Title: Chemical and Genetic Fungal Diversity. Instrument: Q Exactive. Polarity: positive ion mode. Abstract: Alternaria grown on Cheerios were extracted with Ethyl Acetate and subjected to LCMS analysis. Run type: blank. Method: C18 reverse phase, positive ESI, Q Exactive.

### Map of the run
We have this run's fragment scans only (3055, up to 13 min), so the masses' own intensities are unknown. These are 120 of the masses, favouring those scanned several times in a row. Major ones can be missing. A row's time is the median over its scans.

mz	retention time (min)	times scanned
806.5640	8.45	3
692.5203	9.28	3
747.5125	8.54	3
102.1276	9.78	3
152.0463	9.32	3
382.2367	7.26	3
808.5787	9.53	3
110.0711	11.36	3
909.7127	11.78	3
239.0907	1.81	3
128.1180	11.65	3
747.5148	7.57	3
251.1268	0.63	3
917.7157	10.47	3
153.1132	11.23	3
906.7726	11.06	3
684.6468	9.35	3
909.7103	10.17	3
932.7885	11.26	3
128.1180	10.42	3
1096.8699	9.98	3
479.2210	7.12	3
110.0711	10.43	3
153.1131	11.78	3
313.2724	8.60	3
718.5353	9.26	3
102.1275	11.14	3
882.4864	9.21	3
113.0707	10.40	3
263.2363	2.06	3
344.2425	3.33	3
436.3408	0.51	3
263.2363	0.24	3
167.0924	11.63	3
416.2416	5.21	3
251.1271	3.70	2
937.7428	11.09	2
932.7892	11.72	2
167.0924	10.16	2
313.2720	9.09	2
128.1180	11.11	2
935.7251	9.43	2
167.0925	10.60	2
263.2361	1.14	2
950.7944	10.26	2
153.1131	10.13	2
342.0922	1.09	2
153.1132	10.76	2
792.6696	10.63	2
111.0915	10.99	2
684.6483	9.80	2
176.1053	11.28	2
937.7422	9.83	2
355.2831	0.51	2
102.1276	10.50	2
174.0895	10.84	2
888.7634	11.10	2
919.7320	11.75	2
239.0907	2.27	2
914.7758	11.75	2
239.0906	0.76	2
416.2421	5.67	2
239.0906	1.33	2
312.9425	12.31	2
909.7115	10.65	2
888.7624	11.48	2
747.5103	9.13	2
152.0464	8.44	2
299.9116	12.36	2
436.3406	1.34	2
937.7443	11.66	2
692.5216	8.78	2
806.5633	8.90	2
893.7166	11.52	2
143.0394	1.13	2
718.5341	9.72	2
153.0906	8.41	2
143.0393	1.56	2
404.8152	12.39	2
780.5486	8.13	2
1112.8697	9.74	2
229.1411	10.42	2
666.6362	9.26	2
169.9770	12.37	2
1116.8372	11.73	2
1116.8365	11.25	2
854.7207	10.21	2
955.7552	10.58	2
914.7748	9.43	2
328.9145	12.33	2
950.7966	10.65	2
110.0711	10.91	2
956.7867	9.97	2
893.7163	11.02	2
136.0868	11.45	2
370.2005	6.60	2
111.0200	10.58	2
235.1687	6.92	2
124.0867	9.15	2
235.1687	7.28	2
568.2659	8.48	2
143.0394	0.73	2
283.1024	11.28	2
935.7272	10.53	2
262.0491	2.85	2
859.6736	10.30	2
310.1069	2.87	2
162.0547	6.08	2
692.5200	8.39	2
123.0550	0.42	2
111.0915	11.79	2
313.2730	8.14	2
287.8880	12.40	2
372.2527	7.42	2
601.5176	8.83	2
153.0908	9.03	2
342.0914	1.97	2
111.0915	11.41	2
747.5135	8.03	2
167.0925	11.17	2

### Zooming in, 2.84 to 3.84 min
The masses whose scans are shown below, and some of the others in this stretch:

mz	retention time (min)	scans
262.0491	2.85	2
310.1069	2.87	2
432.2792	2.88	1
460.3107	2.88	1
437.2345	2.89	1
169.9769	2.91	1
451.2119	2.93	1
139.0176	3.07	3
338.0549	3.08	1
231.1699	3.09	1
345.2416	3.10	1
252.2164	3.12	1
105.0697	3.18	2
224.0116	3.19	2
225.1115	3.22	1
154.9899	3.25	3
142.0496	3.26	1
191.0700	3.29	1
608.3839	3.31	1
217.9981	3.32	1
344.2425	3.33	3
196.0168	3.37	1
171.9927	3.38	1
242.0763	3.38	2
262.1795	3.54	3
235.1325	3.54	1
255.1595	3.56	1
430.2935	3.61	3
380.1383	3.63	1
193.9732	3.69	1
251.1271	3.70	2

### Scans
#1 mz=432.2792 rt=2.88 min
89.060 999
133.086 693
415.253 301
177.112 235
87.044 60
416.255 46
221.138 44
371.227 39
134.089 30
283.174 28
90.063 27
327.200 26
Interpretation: Likely Nonaethylene glycol, OCCOCCOCCOCCOCCOCCOCCOCCOCCO (C18H38O10, [M+NH4]+).
Peak formulas, by exact mass: 87.044 C4H7O2+; 89.060 C4H9O2+ from *CCOCCO; 133.086 C6H13O3+ from *CCOCCOCCO; 177.112 C8H17O4+ from *CCOCCOCCOCCO; 221.138 C10H21O5+ from *CCOCCOCCOCCOCCO; 415.253 C18H39O10+
Possible structures for C18H38O10 [M+NH4]+ (probability): Nonaethylene glycol, OCCOCCOCCOCCOCCOCCOCCOCCOCCO 88%; other 12%

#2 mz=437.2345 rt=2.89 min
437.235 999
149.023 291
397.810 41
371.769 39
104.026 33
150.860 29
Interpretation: Elutes with scan 1, and the two masses fit one molecule, C18H38O10, as [M+NH4]+ there and [M+Na]+ here. Likely Nonaethylene glycol, OCCOCCOCCOCCOCCOCCOCCOCCOCCO (C18H38O10, [M+Na]+). Another ion of the same compound would help confirm this.
Peak formulas, by exact mass: 104.026 C7H4O+•; 149.023 C8H5O3+; 437.235 precursor

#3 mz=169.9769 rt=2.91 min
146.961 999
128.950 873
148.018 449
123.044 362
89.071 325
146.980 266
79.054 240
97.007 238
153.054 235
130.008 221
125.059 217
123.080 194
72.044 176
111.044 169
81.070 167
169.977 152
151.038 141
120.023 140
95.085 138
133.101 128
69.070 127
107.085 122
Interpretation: Not annotated.

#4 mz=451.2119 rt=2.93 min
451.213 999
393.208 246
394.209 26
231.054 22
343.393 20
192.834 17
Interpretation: Tentative composition C28H27N4O2+.

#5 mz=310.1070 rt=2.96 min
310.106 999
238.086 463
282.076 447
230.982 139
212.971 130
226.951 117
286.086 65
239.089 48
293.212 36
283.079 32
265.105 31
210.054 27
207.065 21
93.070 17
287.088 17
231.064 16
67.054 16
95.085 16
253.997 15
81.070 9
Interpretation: Likely formula C18H15NO4 ([M+H]+, ion C18H16NO4+). This scan alone may not settle the call.
Peak formulas, by exact mass: 207.065 C11H11O4+; 210.054 C13H8NO2+; 238.086 C15H12NO2+; 282.076 C16H12NO4+; 310.106 precursor
Possible structures for C18H15NO4 [M+H]+ (probability): ethyl 4-(1,3-dioxo-4H-isoquinolin-2-yl)benzoate, CCOC(=O)c1ccc(N2C(=O)Cc3ccccc3C2=O)cc1 35%; ethyl 2-(4-hydroxyphenyl)-4-oxoquinoline-1-carboxylate, CCOC(=O)n1c(-c2ccc(O)cc2)cc(=O)c2ccccc21 4%; other 61%

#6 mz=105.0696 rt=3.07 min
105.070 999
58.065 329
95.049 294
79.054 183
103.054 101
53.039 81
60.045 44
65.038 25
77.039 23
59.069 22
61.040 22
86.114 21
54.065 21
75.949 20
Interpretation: The ion is C8H9+.

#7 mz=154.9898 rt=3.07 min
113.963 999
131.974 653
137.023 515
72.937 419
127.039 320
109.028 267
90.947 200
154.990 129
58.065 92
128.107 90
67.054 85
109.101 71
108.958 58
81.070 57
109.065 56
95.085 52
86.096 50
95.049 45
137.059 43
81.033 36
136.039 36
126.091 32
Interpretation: Likely iron adduct ion: FeC4H7N2O+.

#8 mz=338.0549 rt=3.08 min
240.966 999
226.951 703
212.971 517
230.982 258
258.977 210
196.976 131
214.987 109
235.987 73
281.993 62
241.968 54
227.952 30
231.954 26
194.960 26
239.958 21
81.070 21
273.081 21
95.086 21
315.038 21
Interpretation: Likely inorganic or metal-containing ion.

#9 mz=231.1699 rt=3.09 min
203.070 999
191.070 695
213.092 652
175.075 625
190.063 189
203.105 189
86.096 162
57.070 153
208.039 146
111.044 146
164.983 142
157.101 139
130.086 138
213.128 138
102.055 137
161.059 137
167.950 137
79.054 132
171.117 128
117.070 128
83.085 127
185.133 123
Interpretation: Tentative composition C11H23N2O3+. This scan alone may not settle the call.

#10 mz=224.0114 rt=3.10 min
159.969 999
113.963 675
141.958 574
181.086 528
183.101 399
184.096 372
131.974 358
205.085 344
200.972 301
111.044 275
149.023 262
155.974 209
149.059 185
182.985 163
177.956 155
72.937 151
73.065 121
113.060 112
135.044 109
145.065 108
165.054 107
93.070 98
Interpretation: Likely iron adduct ion: FeC7H10N3O2+.

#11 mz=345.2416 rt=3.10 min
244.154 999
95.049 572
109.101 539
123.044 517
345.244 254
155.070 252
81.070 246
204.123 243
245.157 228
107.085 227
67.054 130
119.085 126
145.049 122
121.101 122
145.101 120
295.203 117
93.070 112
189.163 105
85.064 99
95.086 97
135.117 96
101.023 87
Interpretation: The ion is C22H33O3+. Likely class: Prenol lipids.
Peak formulas, by exact mass: 67.054 C5H7+; 81.070 C6H9+; 85.064 C5H9O+; 93.070 C7H9+; 95.049 C6H7O+; 95.086 C7H11+; 101.023 C4H5O3+; 107.085 C8H11+; 109.101 C8H13+; 119.085 C9H11+; 121.101 C9H13+; 123.044 C7H7O2+; 135.117 C10H15+; 145.101 C11H13+; 155.070 C8H11O3+; 189.163 C14H21+; 345.244 precursor

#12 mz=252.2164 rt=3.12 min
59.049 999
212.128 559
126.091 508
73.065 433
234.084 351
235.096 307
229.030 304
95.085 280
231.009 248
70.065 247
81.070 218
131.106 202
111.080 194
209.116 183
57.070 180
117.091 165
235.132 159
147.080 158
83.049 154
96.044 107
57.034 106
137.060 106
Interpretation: Tentative composition C12H30NO4+.
Peak formulas, by exact mass: 57.034 C3H5O+; 57.070 C4H9+; 59.049 C3H7O+; 73.065 C4H9O+; 81.070 C6H9+; 83.049 C5H7O+; 95.085 C7H11+; 111.080 C7H11O+; 117.091 C6H13O2+; 131.106 C7H15O2+

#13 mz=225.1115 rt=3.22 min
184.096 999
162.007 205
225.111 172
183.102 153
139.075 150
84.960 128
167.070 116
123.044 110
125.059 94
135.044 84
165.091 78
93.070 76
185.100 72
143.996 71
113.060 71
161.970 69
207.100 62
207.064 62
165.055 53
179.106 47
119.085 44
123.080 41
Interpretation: Likely formula C12H16O4 ([M+H]+, ion C12H17O4+). Much of the strong signal is not assigned to this ion.

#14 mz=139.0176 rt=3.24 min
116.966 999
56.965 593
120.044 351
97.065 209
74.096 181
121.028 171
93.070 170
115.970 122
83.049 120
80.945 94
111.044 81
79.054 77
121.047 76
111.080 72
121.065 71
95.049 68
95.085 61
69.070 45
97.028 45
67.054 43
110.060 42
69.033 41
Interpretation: Unassigned.

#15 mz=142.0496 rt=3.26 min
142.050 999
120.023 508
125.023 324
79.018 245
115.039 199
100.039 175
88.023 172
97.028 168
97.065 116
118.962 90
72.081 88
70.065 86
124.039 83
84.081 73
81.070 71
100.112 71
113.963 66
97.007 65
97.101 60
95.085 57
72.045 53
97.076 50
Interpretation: Tentative composition C6H8NO3+.

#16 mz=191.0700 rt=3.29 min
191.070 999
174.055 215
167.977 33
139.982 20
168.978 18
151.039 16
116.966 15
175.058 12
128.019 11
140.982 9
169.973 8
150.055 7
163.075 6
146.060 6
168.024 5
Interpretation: Tentative composition C11H11O3+. This scan alone may not settle the call.

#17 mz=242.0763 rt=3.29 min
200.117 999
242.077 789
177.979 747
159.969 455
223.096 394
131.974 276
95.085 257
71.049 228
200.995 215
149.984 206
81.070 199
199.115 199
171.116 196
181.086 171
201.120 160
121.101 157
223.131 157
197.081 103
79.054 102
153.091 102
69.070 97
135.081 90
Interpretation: Low-mass fragments fit 71.049 C4H7O+.

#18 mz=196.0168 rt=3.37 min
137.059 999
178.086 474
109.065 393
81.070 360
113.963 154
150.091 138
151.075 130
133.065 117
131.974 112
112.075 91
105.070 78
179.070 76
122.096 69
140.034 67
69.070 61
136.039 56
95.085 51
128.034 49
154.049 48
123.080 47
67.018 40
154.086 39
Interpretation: No confident match or formula.

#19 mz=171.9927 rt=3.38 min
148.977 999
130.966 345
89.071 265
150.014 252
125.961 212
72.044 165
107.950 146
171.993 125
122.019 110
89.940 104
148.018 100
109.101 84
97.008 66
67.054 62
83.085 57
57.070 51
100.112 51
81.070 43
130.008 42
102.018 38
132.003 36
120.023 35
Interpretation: Likely inorganic or metal-containing ion.

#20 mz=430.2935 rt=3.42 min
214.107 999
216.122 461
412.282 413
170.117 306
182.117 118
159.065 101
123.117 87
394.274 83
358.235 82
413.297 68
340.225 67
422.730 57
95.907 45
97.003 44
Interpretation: Tentatively CCC(C)c1c(O)c(C(=O)C2C3C(C)CC(C)CC3C=CC2C2(C)OC2C)c(O)n1C (C26H39NO4, [M+H]+).
Peak formulas, by exact mass: 123.117 C9H15+; 159.065 C7H11O4+; 170.117 C9H16NO2+; 182.117 C10H16NO2+; 214.107 C10H16NO4+; 216.122 C10H18NO4+; 394.274 C26H36NO2+
Possible structures for C26H39NO4 [M+H]+ (probability): CCC(C)c1c(O)c(C(=O)C2C3C(C)CC(C)CC3C=CC2C2(C)OC2C)c(O)n1C 55%; CC(C)CC1C(=O)C(=C(O)C2C3C(C)CC(C)CC3C=CC2C2(C)OC2C)C(=O)N1C 9%; CC1=CC2CC(C)CC(C)C2C(C(=O)C2=C(O)C(C(C)C)N(C)C2=O)C1C1(C)OC1C 5%; Trichobotrysin A, CCC(C)C1C(=O)C(=C(O)C2C3C(C)CCCC3C=C(C)C2C2(C)OC2C)C(=O)N1C 4%; other 27%

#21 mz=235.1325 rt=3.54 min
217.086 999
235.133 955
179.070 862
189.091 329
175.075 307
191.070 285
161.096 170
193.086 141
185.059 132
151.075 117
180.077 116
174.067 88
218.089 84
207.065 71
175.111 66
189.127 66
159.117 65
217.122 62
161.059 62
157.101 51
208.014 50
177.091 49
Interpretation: The ion is C14H19O3+.
Peak formulas, by exact mass: 151.075 C9H11O2+; 157.101 C12H13+; 159.117 C12H15+; 161.059 C10H9O2+; 161.096 C11H13O+; 175.075 C11H11O2+; 175.111 C12H15O+; 177.091 C11H13O2+; 179.070 C10H11O3+; 189.091 C12H13O2+; 189.127 C13H17O+; 191.070 C11H11O3+; 193.086 C11H13O3+; 217.122 C14H17O2+; 235.133 precursor
Possible structures for C14H18O3 [M+H]+ (probability): Stiripentol, CC(C)(C)C(O)C=Cc1ccc2c(c1)OCO2 10%; other 90%

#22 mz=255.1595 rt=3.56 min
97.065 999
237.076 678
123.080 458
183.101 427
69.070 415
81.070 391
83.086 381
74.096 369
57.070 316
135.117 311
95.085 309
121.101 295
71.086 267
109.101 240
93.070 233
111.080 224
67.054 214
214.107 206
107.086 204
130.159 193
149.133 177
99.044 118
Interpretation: Likely formula C14H22O4 ([M+H]+, ion C14H23O4+). This scan alone may not settle the call.
Peak formulas, by exact mass: 57.070 C4H9+; 67.054 C5H7+; 69.070 C5H9+; 71.086 C5H11+; 81.070 C6H9+; 83.086 C6H11+; 93.070 C7H9+; 95.085 C7H11+; 97.065 C6H9O+; 99.044 C5H7O2+; 107.086 C8H11+; 109.101 C8H13+; 111.080 C7H11O+; 121.101 C9H13+; 123.080 C8H11O+; 135.117 C10H15+; 149.133 C11H17+; 183.101 C10H15O3+

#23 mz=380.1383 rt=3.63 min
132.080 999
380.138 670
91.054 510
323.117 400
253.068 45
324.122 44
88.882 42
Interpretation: Likely Benzomalvin B, CN1C(=O)c2ccccc2-n2c(nc3ccccc3c2=O)C1=Cc1ccccc1 (C24H17N3O2, [M+H]+). Likely class: Pyrimidodiazepines.
Peak formulas, by exact mass: 91.054 C7H7+ benzyl/tropylium; 132.080 C9H10N+; 323.117 C22H15N2O+; 380.138 precursor
Possible structures for C24H17N3O2 [M+H]+ (probability): Benzomalvin B, CN1C(=O)c2ccccc2-n2c(nc3ccccc3c2=O)C1=Cc1ccccc1 72%; other 28%

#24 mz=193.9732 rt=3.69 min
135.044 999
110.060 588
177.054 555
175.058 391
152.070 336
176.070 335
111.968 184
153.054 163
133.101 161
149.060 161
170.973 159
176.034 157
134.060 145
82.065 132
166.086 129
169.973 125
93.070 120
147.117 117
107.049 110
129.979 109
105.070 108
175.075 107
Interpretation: Not annotated.

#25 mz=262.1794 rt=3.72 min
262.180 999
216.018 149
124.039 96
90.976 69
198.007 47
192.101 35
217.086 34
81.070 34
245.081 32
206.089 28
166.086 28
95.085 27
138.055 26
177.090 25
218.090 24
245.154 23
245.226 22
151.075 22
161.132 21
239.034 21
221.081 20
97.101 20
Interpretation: Tentative composition C16H24NO2+. This scan alone may not settle the call.

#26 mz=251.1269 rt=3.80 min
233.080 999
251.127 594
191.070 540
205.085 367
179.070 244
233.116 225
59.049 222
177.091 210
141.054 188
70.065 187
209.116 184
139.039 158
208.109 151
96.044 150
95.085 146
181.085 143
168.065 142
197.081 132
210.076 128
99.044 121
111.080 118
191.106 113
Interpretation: Mass differences fit H2O to 233.116, C2H2O to 209.116, C2H6O to 205.085, C2H4O2 to 191.106. Low-mass fragments fit 141.054 C7H9O3+, 139.039 C7H7O3+, 111.080 C7H11O+, 99.044 C5H7O2+, 95.085 C7H11+, 70.065 C4H8N+, 59.049 C3H7O+. Often a marker: 70.065 (proline immonium); isomers are possible.

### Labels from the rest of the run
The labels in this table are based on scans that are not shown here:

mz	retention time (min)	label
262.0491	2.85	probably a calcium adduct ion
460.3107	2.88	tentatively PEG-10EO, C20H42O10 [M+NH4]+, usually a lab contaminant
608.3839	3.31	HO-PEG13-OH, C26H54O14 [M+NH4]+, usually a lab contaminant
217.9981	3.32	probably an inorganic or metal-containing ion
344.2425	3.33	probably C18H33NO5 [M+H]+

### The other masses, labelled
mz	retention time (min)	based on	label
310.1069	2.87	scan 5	probably C18H15NO4 [M+H]+
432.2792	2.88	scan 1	likely Nonaethylene glycol, C18H38O10 [M+NH4]+, usually a lab contaminant
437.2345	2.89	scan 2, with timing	probably [M+Na]+ of the molecule that gives 432.2792 (likely Nonaethylene glycol), usually a lab contaminant
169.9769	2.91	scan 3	unknown
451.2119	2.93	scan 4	tentatively C28H27N4O2+
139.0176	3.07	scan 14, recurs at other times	unknown (perhaps background, or a peak's tail)
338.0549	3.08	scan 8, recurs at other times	probably an inorganic or metal-containing ion (perhaps background, or a peak's tail)
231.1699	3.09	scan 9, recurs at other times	tentatively C11H23N2O3+ (perhaps background, or a peak's tail)
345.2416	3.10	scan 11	C22H33O3+
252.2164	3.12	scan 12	tentatively C12H30NO4+
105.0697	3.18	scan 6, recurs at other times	probably C8H9+ (perhaps background, or a peak's tail)
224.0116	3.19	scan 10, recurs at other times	probably an iron adduct ion (perhaps background, or a peak's tail)
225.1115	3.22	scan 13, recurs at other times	probably C12H16O4 [M+H]+ (the spectrum may be mixed) (perhaps background, or a peak's tail)
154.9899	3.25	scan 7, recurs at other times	probably an iron adduct ion (perhaps background, or a peak's tail)
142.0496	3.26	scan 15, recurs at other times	tentatively C6H8NO3+ (perhaps background, or a peak's tail)
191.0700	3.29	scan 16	tentatively C11H11O3+
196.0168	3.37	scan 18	unknown
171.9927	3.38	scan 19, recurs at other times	probably an inorganic or metal-containing ion (perhaps background, or a peak's tail)
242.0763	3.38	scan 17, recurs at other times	unknown (perhaps background, or a peak's tail)
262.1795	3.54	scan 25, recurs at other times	tentatively C16H24NO2+ (perhaps background, or a peak's tail)
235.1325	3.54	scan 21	C14H19O3+
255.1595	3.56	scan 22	probably C14H22O4 [M+H]+
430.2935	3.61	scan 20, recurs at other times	tentatively CCC(C)c1c(O)c(C(=O)C2C3C(C)CC(C)CC3C=CC2C2(C)OC2C)c(O)n1C, C26H39NO4 [M+H]+ (perhaps background, or a peak's tail)
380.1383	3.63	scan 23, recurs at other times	likely Benzomalvin B, C24H17N3O2 [M+H]+ (perhaps background, or a peak's tail)
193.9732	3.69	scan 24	unknown
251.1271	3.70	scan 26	unknown

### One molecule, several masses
- At 2.88 min, 2 masses probably come from one molecule, likely Nonaethylene glycol (C18H38O10), usually a lab contaminant: 432.2792 [M+NH4]+ and 437.2345 [M+Na]+.